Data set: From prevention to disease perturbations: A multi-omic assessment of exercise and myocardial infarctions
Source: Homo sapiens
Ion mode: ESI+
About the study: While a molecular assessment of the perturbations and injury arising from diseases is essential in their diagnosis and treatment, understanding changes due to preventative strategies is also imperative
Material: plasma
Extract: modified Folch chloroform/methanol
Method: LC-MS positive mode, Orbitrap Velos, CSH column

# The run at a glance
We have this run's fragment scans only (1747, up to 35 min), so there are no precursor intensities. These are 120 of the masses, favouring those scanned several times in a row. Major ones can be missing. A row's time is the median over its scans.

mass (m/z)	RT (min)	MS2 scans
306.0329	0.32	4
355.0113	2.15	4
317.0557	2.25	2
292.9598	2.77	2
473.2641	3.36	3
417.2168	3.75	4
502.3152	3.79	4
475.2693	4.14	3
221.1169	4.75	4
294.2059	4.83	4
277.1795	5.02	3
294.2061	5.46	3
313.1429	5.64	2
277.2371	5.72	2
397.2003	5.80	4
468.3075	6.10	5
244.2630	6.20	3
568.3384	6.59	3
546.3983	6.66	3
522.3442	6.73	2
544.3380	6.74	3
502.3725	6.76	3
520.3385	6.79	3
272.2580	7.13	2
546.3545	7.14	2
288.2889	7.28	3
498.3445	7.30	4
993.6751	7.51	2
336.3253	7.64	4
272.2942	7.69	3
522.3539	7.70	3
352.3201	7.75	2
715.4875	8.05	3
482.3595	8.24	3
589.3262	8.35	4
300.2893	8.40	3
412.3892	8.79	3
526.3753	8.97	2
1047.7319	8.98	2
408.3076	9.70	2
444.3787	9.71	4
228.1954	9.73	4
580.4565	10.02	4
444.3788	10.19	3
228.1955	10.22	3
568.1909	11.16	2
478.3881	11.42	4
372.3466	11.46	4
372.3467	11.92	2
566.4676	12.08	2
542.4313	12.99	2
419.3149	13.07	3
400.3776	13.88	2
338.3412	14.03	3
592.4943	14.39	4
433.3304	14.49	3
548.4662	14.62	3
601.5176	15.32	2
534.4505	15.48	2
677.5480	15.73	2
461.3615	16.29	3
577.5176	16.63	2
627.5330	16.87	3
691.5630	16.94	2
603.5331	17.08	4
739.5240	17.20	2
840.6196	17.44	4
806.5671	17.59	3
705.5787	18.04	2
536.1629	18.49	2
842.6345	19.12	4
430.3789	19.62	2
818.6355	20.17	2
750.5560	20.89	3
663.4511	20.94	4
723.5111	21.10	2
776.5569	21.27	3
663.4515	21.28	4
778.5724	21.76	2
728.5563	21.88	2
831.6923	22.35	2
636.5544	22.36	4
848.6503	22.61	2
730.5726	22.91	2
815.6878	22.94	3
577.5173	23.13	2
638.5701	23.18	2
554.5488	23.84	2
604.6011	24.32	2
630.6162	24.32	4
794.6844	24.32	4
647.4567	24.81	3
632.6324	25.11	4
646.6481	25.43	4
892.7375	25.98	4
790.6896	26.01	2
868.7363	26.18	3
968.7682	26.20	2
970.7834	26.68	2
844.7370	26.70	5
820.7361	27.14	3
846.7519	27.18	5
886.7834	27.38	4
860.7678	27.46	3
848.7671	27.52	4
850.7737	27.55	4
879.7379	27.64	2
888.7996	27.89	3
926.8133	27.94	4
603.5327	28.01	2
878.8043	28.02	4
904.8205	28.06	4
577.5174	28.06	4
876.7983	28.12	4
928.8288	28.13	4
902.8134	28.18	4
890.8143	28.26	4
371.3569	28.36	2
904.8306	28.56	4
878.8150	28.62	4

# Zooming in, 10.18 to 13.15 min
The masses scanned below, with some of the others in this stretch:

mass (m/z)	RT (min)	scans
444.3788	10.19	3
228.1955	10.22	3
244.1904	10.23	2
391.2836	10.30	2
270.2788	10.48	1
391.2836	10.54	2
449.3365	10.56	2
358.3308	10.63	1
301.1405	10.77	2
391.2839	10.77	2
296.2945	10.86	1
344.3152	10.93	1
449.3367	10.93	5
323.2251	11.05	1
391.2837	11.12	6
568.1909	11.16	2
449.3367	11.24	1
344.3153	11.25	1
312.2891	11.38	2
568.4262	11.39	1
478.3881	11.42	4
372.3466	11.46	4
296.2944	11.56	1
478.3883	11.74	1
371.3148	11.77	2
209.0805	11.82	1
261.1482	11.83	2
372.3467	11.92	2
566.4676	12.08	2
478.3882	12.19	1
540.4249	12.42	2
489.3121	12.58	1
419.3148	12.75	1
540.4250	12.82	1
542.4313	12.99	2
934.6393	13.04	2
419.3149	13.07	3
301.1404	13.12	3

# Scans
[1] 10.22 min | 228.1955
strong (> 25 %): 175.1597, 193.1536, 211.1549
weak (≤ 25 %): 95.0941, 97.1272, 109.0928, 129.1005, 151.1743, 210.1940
Ion formula probably C13H26NO2+. A better scan would help confirm this. Much of the strong signal is not assigned to this ion.

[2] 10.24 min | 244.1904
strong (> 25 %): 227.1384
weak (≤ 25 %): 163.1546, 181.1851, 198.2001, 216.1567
Ion formula C13H26NO3+; adduct and structure open. A better scan would help confirm this. Much of the strong signal is not assigned to this ion.

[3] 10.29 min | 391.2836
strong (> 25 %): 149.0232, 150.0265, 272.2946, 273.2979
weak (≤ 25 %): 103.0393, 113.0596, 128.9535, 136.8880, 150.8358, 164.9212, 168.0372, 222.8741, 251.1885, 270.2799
C24H39O4+; most likely C24H38O4 as [M+H]+. No structure assigned.

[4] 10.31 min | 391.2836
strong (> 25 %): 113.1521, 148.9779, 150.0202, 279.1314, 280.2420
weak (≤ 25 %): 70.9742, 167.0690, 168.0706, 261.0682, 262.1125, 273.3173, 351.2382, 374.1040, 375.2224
Ion formula C24H39O4+; adduct and structure open. A better scan would help confirm this. Much of the strong signal is not assigned to this ion.

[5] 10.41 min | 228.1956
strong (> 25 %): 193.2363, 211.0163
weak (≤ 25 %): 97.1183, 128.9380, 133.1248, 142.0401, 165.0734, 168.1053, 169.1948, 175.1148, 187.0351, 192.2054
Ion formula probably C13H26NO2+. Much of the strong signal is not assigned to this ion.

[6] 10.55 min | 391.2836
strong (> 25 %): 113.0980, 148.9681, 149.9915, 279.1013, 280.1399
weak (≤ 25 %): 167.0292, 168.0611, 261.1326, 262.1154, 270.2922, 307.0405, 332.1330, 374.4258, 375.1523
Ion formula C24H39O4+; adduct and structure open. A better scan would help confirm this. Much of the strong signal is not assigned to this ion.

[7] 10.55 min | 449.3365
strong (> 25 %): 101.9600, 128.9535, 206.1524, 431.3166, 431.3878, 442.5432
Ion formula C26H45N2O4+; adduct and structure open. A better scan would help confirm this.

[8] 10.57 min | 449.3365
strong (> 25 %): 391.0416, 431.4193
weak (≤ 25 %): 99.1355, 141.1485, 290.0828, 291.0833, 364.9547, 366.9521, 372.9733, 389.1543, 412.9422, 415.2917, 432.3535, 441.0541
Ion formula C26H45N2O4+; adduct and structure open. A better scan would help confirm this. Much of the strong signal is not assigned to this ion.

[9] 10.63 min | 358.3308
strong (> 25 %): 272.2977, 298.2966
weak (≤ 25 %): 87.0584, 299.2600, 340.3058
Ion formula probably C21H44NO3+. A better scan would help confirm this. Much of the strong signal is not assigned to this ion.

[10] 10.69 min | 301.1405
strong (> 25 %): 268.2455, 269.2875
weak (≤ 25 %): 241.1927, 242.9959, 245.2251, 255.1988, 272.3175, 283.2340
Ion formula probably C16H22NaO4+. Much of the strong signal is not assigned to this ion.

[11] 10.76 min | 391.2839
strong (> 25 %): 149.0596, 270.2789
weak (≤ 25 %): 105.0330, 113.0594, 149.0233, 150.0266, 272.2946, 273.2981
Ion formula C24H39O4+; adduct and structure open. A better scan would help confirm this. Much of the strong signal is not assigned to this ion.

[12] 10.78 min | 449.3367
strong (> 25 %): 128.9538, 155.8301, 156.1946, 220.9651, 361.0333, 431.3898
Ion formula probably C26H45N2O4+. A better scan would help confirm this.

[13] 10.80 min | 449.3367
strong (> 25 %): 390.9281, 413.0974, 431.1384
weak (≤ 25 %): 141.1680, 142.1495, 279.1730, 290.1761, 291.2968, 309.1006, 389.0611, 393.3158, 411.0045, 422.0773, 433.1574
Ion formula probably C26H45N2O4+. A better scan would help confirm this. Much of the strong signal is not assigned to this ion.

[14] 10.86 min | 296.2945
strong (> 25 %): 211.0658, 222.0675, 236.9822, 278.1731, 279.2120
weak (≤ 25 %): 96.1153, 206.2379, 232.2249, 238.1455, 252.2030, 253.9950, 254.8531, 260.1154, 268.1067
Ion formula probably C19H38NO+. A better scan would help confirm this.

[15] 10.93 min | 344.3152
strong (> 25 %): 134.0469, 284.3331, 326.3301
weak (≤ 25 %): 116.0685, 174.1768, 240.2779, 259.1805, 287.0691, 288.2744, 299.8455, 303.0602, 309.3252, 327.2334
Ion formula C20H42NO3+; adduct and structure open.

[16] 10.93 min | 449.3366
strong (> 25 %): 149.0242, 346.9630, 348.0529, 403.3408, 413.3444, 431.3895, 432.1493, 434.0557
Ion formula probably C26H45N2O4+. A better scan would help confirm this.

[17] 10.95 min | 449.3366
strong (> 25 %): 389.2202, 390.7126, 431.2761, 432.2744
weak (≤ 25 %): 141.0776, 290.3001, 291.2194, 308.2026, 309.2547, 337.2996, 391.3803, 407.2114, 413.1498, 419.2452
Ion formula probably C26H45N2O4+. A better scan would help confirm this. Much of the strong signal is not assigned to this ion.

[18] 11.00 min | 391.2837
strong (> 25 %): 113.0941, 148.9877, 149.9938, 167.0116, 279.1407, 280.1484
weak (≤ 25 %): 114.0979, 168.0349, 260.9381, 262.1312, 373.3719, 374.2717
Ion formula C24H39O4+; adduct and structure open. A better scan would help confirm this. Much of the strong signal is not assigned to this ion.

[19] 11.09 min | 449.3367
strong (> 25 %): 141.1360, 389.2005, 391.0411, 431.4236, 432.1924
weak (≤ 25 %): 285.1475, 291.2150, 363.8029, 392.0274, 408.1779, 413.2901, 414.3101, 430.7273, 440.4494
Ion formula probably C26H45N2O4+. A better scan would help confirm this. Much of the strong signal is not assigned to this ion.

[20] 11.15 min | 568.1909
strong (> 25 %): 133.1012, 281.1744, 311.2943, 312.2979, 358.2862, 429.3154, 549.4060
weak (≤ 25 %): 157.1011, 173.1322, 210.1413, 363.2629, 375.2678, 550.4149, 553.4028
Reads as siloxane background ion. A better scan would help confirm this.

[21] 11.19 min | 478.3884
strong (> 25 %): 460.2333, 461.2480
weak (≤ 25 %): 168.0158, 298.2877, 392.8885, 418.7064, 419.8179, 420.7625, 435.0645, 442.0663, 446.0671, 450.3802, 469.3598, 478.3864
Ion formula probably C29H52NO4+. A better scan would help confirm this. Much of the strong signal is not assigned to this ion.

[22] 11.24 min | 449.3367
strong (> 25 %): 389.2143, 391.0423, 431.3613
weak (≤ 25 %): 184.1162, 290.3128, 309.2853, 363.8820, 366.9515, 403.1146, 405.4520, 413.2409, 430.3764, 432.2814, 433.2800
Ion formula probably C26H45N2O4+. A better scan would help confirm this. Much of the strong signal is not assigned to this ion.

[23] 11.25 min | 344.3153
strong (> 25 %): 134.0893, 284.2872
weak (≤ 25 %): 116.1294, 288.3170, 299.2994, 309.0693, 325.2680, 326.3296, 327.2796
Ion formula probably C20H42NO3+. A better scan would help confirm this.

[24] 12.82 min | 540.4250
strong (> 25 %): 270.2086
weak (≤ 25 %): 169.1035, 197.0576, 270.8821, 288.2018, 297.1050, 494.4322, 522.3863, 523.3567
Ion formula probably C31H58NO6+. A better scan would help confirm this.

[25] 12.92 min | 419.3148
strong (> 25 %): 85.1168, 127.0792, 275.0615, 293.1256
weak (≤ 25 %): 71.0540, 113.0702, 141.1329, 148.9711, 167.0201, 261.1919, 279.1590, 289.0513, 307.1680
Ion formula probably C26H43O4+. A better scan would help confirm this. Much of the strong signal is not assigned to this ion.

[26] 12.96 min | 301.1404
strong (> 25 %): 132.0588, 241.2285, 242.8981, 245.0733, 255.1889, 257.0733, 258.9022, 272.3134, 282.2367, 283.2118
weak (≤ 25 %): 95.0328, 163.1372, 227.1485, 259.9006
Ion formula probably C16H22NaO4+.

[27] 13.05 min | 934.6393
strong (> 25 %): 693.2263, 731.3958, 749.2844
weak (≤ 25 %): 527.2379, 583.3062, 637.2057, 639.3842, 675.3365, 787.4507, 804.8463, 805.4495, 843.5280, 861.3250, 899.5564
Ion formula probably C56H88NO10+. A better scan would help confirm this. Much of the strong signal is not assigned to this ion.

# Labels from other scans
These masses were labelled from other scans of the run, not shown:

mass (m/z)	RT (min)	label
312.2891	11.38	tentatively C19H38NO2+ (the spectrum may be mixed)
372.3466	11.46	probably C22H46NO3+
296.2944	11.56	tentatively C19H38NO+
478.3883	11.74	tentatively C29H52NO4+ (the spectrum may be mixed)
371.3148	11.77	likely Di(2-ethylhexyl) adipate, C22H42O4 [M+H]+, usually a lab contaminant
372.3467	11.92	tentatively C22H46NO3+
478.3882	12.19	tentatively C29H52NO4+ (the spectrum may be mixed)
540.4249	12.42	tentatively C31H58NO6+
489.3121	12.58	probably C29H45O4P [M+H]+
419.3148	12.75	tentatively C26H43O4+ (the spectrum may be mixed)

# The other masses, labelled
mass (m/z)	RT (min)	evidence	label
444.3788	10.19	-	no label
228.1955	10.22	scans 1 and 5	tentatively C13H26NO2+ (the spectrum may be mixed)
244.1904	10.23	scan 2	probably C13H26NO3+ (the spectrum may be mixed)
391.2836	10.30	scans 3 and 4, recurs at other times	probably C24H38O4 [M+H]+ (perhaps background, or a peak's tail)
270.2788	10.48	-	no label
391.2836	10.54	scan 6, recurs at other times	probably C24H39O4+ (the spectrum may be mixed) (perhaps background, or a peak's tail)
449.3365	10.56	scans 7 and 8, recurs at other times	probably C26H45N2O4+ (perhaps background, or a peak's tail)
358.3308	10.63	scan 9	tentatively C21H44NO3+ (the spectrum may be mixed)
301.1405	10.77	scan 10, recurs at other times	tentatively C16H22NaO4+ (the spectrum may be mixed) (perhaps background, or a peak's tail)
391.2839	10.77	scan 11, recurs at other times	probably C24H39O4+ (the spectrum may be mixed) (perhaps background, or a peak's tail)
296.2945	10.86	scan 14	tentatively C19H38NO+
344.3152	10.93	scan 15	probably C20H42NO3+
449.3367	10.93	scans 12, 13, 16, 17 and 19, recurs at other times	tentatively C26H45N2O4+ (perhaps background, or a peak's tail)
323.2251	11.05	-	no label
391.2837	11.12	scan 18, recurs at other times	probably C24H39O4+ (the spectrum may be mixed) (perhaps background, or a peak's tail)
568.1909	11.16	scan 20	probably a siloxane background ion
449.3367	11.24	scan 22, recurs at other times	tentatively C26H45N2O4+ (the spectrum may be mixed) (perhaps background, or a peak's tail)
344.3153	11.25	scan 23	tentatively C20H42NO3+
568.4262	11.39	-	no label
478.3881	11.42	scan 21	tentatively C29H52NO4+ (the spectrum may be mixed)
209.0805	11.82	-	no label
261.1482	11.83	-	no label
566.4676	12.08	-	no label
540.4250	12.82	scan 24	tentatively C31H58NO6+
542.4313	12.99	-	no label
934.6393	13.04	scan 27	tentatively C56H88NO10+ (the spectrum may be mixed)
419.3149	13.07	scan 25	tentatively C26H43O4+ (the spectrum may be mixed)
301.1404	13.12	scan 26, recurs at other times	tentatively C16H22NaO4+ (perhaps background, or a peak's tail)